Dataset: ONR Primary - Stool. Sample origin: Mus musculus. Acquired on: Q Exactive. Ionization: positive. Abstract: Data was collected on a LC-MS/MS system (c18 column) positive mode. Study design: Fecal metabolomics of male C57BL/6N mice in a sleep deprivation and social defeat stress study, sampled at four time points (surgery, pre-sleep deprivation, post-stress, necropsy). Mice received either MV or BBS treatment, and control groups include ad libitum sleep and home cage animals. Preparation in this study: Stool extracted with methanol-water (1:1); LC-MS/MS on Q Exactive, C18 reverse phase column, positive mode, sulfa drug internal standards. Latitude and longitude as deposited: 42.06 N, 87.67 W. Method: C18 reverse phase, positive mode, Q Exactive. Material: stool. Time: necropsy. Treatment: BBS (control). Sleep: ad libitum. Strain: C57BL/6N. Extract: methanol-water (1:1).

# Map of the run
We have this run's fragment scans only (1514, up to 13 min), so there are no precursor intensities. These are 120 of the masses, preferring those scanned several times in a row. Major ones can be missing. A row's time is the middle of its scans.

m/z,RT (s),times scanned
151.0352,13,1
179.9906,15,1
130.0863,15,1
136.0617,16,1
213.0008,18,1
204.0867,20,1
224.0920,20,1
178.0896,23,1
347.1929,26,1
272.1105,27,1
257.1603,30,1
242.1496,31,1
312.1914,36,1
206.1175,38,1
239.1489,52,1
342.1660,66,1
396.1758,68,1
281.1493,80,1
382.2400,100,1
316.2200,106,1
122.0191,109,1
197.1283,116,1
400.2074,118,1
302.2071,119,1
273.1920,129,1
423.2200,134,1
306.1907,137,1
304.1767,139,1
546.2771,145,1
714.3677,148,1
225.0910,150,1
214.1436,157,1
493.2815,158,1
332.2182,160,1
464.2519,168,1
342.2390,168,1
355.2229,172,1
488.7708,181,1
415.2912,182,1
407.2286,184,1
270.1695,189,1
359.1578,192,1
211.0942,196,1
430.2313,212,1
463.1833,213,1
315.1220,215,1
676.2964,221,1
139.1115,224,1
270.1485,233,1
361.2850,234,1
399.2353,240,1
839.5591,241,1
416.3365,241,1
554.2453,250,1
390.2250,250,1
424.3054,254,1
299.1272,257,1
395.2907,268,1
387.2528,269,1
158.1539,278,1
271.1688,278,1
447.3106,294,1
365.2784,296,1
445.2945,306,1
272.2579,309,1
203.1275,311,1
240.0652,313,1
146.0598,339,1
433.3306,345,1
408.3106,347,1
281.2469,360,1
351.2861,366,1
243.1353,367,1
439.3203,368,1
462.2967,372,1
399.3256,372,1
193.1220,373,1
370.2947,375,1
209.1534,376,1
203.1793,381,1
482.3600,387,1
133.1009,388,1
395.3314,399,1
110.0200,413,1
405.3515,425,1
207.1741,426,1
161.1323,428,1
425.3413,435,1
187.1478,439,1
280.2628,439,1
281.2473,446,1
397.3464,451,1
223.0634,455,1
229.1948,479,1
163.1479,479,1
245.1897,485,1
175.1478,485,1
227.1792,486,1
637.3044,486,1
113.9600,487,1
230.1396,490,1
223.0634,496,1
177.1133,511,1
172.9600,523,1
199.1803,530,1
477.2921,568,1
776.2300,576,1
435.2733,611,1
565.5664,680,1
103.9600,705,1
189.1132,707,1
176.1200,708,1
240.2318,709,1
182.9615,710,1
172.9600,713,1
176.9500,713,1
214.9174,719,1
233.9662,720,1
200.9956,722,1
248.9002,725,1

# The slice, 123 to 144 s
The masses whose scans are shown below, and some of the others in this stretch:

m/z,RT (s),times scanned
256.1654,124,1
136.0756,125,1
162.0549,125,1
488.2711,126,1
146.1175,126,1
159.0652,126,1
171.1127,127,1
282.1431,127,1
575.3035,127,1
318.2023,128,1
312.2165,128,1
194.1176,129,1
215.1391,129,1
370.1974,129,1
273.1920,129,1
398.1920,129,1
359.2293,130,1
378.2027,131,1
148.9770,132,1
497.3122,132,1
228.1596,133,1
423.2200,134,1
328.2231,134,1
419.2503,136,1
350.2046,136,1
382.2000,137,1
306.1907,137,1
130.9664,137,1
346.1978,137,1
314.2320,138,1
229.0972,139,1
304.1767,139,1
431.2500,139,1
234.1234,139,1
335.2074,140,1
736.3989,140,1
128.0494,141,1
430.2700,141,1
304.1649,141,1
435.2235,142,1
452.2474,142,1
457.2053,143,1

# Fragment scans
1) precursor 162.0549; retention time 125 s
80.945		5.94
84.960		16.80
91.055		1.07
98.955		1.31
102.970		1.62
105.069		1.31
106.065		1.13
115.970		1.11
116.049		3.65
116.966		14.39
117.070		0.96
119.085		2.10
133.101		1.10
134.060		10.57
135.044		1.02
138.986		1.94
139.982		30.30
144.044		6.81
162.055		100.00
Best ion formula, uncertain: C9H8NO2+. Possibly formed in the source.

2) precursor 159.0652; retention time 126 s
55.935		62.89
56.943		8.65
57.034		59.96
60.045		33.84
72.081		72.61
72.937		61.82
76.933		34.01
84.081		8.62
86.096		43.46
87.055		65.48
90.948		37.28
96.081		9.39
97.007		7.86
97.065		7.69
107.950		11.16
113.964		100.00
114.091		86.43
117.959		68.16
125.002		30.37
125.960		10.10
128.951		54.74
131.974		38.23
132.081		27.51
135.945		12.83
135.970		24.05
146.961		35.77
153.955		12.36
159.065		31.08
Small ions: 97.065 C6H9O+, 96.081 C6H10N+, 87.055 C3H7N2O+, 57.034 C3H5O+.

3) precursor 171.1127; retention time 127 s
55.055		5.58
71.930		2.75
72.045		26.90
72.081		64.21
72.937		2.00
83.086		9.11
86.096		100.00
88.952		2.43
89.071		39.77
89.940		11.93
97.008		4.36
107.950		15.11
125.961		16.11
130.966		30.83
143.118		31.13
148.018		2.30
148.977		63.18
Ion C8H15N2O2+, likely [M+H]+ of C8H14N2O2; structure open. (p = 0.72).
Assigned peaks:
55.055: C4H7+
72.045: C3H6NO+ loss of C5H9NO
72.081: C4H10N+ loss of C4H5NO2
83.086: C6H11+ loss of C2H4N2O2
86.096: C5H12N+ loss of C3H3NO2
89.071: C3H9N2O+ loss of C5H6O
143.118: C7H15N2O+ loss of CO
Structure candidates for C8H14N2O2 [M+H]+, most likely first:
2-methyl-5-propan-2-yl-2,5-dihydropyrazine-3,6-diol, CC1N=C(O)C(C(C)C)N=C1O 0.06
3-(2-methylpropyl)piperazine-2,5-dione, CC(C)CC1NC(=O)CNC1=O 0.04
something else 0.90

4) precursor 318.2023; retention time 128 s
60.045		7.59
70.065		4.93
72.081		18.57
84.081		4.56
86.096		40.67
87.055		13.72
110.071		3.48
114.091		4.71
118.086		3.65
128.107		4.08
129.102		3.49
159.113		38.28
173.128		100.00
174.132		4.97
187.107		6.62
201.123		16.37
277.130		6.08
Ion C14H28N3O5+, likely [M+H]+ of C14H27N3O5; structure open. (p = 0.99).
Assigned peaks:
60.045: C2H6NO+
70.065: C4H8N+
72.081: C4H10N+
84.081: C5H10N+
86.096: C5H12N+
87.055: C3H7N2O+
114.091: C6H12NO+
128.107: C7H14NO+
159.113: C7H15N2O2+
173.128: C8H17N2O2+
187.107: C8H15N2O3+
201.123: C9H17N2O3+
Structure candidates for C14H27N3O5 [M+H]+, most likely first:
Ser-Val-Ile, CCC(C)C(NC(=O)C(NC(=O)C(N)CO)C(C)C)C(=O)O 0.20
Ser-Val-Leu, CC(C)CC(NC(=O)C(NC(=O)C(N)CO)C(C)C)C(=O)O 0.15
Ser-Leu-Val, CC(C)CC(NC(=O)C(N)CO)C(=O)NC(C(=O)O)C(C)C 0.07
something else 0.58

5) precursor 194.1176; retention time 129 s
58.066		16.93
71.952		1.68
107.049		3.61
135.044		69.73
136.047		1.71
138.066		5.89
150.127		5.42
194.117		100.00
Tentatively (4-carboxyphenyl)methyl-trimethylazanium, C[N+](C)(C)Cc1ccc(C(=O)O)cc1 or a related isomer (C11H16NO2, [M]+). (p = 0.52).
Assigned peaks:
58.066: C3H8N+
107.049: C7H7O+ loss of C4H9NO
135.044: C8H7O2+ loss of C3H9N
150.127: C10H16N+ loss of CO2
194.117: C11H16NO2+ (precursor)
Structure candidates for C11H16NO2 [M]+, most likely first:
(4-carboxyphenyl)methyl-trimethylazanium, C[N+](C)(C)Cc1ccc(C(=O)O)cc1 0.49
(3-carboxyphenyl)methyl-trimethylazanium, C[N+](C)(C)Cc1cccc(C(=O)O)c1 0.06
something else 0.45

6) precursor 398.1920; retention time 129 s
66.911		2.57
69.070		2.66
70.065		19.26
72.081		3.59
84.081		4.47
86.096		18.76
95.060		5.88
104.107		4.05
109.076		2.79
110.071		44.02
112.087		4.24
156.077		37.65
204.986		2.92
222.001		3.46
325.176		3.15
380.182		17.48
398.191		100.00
Ion C18H28N3O7+, likely [M+H]+ of C18H27N3O7; structure open. A better scan would help confirm this. (p = 0.86).
Assigned peaks:
69.070: C5H9+
70.065: C4H8N+
72.081: C4H10N+
84.081: C5H10N+
86.096: C5H12N+
95.060: C5H7N2+
104.107: C5H14NO+
109.076: C6H9N2+
110.071: C5H8N3+
112.087: C5H10N3+
156.077: C6H10N3O2+
325.176: C16H25N2O5+ loss of C2H3NO2
380.182: C18H26N3O6+ loss of H2O
398.191: C18H28N3O7+ (precursor)

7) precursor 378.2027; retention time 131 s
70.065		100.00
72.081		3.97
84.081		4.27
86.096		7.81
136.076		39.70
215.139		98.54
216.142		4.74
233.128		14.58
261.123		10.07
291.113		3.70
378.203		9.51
Tentatively Tyr-Pro-Val, CC(C)C(NC(=O)C1CCCN1C(=O)C(N)Cc1ccc(O)cc1)C(=O)O or a related isomer (C19H27N3O5, [M+H]+). (p = 0.70).
Assigned peaks:
70.065: C4H8N+
84.081: C5H10N+
86.096: C5H12N+
136.076: C8H10NO+
215.139: C10H19N2O3+
233.128: C13H17N2O2+
261.123: C14H17N2O3+
378.203: C19H28N3O5+ (precursor)

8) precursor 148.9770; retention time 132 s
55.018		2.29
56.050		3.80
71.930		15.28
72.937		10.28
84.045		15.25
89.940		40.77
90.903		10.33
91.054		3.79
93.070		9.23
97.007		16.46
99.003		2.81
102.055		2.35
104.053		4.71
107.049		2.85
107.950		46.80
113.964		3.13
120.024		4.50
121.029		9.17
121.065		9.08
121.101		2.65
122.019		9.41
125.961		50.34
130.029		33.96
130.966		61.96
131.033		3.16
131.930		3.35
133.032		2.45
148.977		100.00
Reads as inorganic or metal-containing ion. (p = 0.80)

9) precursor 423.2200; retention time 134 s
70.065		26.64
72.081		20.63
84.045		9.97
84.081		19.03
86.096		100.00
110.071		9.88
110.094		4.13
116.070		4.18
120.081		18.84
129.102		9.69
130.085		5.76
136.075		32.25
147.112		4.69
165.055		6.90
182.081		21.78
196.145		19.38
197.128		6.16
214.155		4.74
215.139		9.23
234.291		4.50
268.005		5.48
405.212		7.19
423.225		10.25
Small ions: 136.075 C8H10NO+, 129.102 C6H13N2O+, 120.081 C8H10N+, 110.071 C5H8N3+, 86.096 C5H12N+, 84.081 C5H10N+, 84.045 C4H6NO+, 72.081 C4H10N+, 70.065 C4H8N+. Commonly read as 136.075 (tyrosine immonium), 120.081 (phenylalanine immonium), 86.096 (leucine or isoleucine immonium), though other structures fit.

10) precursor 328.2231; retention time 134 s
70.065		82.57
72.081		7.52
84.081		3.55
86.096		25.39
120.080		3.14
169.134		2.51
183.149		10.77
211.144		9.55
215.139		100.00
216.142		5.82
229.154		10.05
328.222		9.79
Ion C16H30N3O4+, likely [M+H]+ of C16H29N3O4; structure open. (p = 1.00). Class: Carboxylic acids and derivatives.
Assigned peaks:
70.065: C4H8N+
72.081: C4H10N+
86.096: C5H12N+
183.149: C10H19N2O+
211.144: C11H19N2O2+
215.139: C10H19N2O3+
229.154: C11H21N2O3+ loss of C5H9NO
328.222: C16H30N3O4+ (precursor)
Structure candidates for C16H29N3O4 [M+H]+, most likely first:
Ile-Pro-Val, CCC(C)C(N)C(=O)N1CCCC1C(=O)NC(C(=O)O)C(C)C 0.28
Leu-Pro-Val, CC(C)CC(N)C(=O)N1CCCC1C(=O)NC(C(=O)O)C(C)C 0.10
CCC(C)C(NC(=O)C1CCCN1C(=O)C(N)C(C)C)C(=O)O 0.03
something else 0.59

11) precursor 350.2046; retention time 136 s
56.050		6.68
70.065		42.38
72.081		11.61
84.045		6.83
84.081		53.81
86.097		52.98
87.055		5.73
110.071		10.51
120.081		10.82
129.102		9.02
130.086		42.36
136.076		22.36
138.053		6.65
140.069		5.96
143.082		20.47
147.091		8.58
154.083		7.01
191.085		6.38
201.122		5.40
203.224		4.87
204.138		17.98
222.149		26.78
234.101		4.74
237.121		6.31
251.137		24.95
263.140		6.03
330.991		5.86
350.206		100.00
Elutes with scan 10, and together they fit one molecule, C16H29N3O4, as [M+H]+ there and [M+Na]+ here. The ion is then C16H29N3NaO4+.
Assigned peaks:
56.050: C3H6N+
70.065: C4H8N+
72.081: C4H10N+
84.045: C4H6NO+
84.081: C5H10N+
86.097: C5H12N+
87.055: C3H7N2O+
110.071: C5H8N3+
120.081: C8H10N+
129.102: C6H13N2O+
130.086: C6H12NO2+
136.076: C8H10NO+
138.053: C5H9NNaO2+
140.069: C5H11NNaO2+
143.082: C6H11N2O2+
147.091: C9H11N2+
154.083: C6H13NNaO2+
191.085: C15H11+
201.122: C9H17N2O3+
204.138: C13H18NO+
222.149: C13H20NO2+
237.121: C10H18N2NaO3+
251.137: C11H20N2NaO3+ loss of C5H9NO
263.140: C14H19N2O3+
350.206: C16H29N3NaO4+ (precursor)

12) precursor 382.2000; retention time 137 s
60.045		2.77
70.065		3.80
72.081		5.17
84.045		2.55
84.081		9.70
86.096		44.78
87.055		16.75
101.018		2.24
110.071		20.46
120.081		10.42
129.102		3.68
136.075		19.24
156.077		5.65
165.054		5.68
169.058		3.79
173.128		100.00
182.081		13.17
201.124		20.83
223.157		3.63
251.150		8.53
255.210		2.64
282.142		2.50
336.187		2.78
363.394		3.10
Best ion formula, uncertain: C23H28NO4+. A better scan would help confirm this. Some main peaks are unassigned, so the spectrum may be mixed.

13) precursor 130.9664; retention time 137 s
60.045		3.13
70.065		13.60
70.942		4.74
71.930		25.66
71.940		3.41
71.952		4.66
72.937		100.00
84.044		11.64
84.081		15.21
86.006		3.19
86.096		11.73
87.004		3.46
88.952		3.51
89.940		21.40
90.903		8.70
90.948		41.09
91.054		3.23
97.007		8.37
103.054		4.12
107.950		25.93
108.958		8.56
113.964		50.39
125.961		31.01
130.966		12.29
Reads as inorganic or metal-containing ion. (p = 0.80)

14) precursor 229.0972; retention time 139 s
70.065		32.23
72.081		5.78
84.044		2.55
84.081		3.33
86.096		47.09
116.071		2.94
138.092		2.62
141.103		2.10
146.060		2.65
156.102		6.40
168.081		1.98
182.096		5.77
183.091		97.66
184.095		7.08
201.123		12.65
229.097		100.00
Best ion formula, uncertain: C13H13N2O2+. (p = 0.76).
Assigned peaks:
70.065: C4H8N+
183.091: C12H11N2+ loss of CH2O2
229.097: C13H13N2O2+ (precursor)
Structure candidates for C13H12N2O2 [M+H]+, most likely first:
CC1=NC(C(=O)O)Cc2c1[nH]c1ccccc21 0.32
something else 0.68

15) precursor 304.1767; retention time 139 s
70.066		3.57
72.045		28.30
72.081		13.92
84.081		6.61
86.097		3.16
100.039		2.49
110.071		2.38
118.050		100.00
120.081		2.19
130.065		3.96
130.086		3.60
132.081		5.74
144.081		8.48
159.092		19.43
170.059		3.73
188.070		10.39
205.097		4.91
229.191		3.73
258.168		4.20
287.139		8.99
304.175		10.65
Best ion formula, uncertain: C14H26NO6+. (p = 0.62).
Assigned peaks:
72.045: C3H6NO+
72.081: C4H10N+
84.081: C5H10N+
118.050: C4H8NO3+
132.081: C9H10N+
144.081: C10H10N+
188.070: C11H10NO2+
304.175: C14H26NO6+ (precursor)
Structure candidates for C14H25NO6 [M+H]+, most likely first:
CC(C)(C)OC(=O)CN(CC(=O)O)CC(=O)OC(C)(C)C 0.23
something else 0.77

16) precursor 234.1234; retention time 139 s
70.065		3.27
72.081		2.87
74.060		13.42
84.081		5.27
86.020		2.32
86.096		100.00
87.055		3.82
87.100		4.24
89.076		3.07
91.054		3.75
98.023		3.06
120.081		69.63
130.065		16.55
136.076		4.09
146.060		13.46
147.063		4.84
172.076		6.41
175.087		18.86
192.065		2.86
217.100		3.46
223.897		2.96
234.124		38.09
Best ion formula, uncertain: C12H16N3O2+. (p = 0.55).
Assigned peaks:
74.060: C3H8NO+
84.081: C5H10N+
86.096: C5H12N+
120.081: C8H10N+
130.065: C9H8N+
136.076: C8H10NO+ loss of C4H6N2O
146.060: C9H8NO+ loss of C3H8N2O
172.076: C11H10NO+ loss of CH6N2O
175.087: C10H11N2O+ loss of C2H5NO
234.124: C12H16N3O2+ (precursor)

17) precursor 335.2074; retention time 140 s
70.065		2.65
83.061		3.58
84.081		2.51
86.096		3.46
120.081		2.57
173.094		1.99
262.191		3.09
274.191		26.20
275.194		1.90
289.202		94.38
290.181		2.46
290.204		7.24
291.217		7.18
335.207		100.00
Losses from the precursor: CH2O2 to 289.202. Candidate ion formulas, none certain: C17H27N4O3+, score 0.84; C16H31O7+, score 0.14. If right, neutral C17H26N4O3, [M+H]+. If C17H27N4O3+: peaks explained: 291.217 C16H27N4O+, 289.202 C16H25N4O+, 274.191 C16H24N3O+.

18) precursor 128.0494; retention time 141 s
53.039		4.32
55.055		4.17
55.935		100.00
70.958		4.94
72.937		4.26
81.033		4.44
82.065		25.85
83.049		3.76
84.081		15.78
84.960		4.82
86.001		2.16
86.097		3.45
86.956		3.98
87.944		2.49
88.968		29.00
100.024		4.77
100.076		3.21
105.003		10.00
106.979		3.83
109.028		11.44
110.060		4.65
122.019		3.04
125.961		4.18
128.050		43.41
The ion is C9H6N+. Another ion of the same compound would help confirm this. Some main peaks are unassigned, so the spectrum may be mixed.

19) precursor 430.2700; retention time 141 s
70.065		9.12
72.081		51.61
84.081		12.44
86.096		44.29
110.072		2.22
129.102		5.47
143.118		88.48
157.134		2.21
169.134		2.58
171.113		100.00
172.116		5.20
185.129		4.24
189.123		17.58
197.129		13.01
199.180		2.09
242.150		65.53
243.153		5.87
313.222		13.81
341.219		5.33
Small ions: 171.113 C8H15N2O2+, 143.118 C7H15N2O+, 129.102 C6H13N2O+, 86.096 C5H12N+, 84.081 C5H10N+, 72.081 C4H10N+, 70.065 C4H8N+. Commonly read as 86.096 (leucine or isoleucine immonium), though other structures fit. Candidate ion formulas, none certain: C24H36N3O4+, score 0.34.

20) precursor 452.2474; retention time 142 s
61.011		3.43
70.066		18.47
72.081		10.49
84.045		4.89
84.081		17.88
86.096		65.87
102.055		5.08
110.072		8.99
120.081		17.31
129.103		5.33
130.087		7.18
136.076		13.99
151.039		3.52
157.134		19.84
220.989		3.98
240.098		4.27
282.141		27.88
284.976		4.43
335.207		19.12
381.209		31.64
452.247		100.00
Ion C19H35N5NaO6+, likely [M+Na]+ of C19H35N5O6; structure open. (p = 0.90).
Assigned peaks:
70.066: C4H8N+
72.081: C4H10N+
84.045: C4H6NO+
84.081: C5H10N+
86.096: C5H12N+
102.055: C4H8NO2+
110.072: C5H8N3+
120.081: C8H10N+
129.103: C6H13N2O+
130.087: C6H12NO2+
136.076: C8H10NO+
151.039: C8H7O3+
157.134: C8H17N2O+
282.141: C8H20N5O6+
335.207: C17H27N4O3+
452.247: C19H35N5NaO6+ (precursor)

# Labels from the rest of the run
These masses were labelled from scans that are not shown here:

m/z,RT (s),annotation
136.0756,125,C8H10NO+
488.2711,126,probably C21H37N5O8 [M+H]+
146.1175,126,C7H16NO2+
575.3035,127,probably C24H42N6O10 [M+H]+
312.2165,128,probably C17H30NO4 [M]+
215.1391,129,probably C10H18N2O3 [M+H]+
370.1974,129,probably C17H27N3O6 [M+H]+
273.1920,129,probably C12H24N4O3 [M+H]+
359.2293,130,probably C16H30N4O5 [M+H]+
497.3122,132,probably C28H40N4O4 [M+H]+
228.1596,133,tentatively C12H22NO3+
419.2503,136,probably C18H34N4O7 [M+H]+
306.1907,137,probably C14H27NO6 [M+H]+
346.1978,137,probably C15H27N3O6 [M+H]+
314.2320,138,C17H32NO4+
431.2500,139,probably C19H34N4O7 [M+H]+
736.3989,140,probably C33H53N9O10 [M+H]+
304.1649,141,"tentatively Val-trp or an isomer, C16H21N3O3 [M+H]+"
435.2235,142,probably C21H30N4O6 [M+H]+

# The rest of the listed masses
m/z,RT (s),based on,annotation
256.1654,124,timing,probably [M+H-NH3]+ of the molecule that gives 273.1920 (C12H24N4O3)
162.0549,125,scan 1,tentatively C9H8NO2+
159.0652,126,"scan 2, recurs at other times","no label (perhaps background, or a peak's tail)"
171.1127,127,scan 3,probably C8H14N2O2 [M+H]+
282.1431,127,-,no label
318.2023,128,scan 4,probably C14H27N3O5 [M+H]+
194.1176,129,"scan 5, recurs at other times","tentatively (4-carboxyphenyl)methyl-trimethylazanium or an isomer, C11H16NO2 [M]+, usually a lab contaminant (perhaps background, or a peak's tail)"
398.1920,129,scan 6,probably C18H27N3O7 [M+H]+
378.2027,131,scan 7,"tentatively Tyr-Pro-Val or an isomer, C19H27N3O5 [M+H]+"
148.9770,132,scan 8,probably an inorganic or metal-containing ion
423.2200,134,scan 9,no label
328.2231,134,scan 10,probably C16H29N3O4 [M+H]+
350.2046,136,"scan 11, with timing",probably [M+Na]+ of the molecule that gives 328.2231 (C16H29N3O4)
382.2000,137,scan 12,tentatively C23H28NO4+ (the spectrum may be mixed)
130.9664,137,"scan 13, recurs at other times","probably an inorganic or metal-containing ion (perhaps background, or a peak's tail)"
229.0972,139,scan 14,tentatively C13H13N2O2+
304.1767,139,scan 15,tentatively C14H26NO6+
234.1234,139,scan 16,tentatively C12H16N3O2+
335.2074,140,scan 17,no label
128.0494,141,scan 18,probably C9H6N+ (the spectrum may be mixed)
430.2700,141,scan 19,no label
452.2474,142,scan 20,probably C19H35N5O6 [M+Na]+
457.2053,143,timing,probably [M+Na]+ of the molecule that gives 435.2235 (C21H30N4O6)

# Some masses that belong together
- At 129 s, 2 masses probably come from one molecule, C12H24N4O3: 273.1920 [M+H]+ and 256.1654 [M+H-NH3]+.
- At 134 s, 2 masses probably come from one molecule, C16H29N3O4: 328.2231 [M+H]+ and 350.2046 [M+Na]+.
- At 142 s, 2 masses probably come from one molecule, C21H30N4O6: 435.2235 [M+H]+ and 457.2053 [M+Na]+.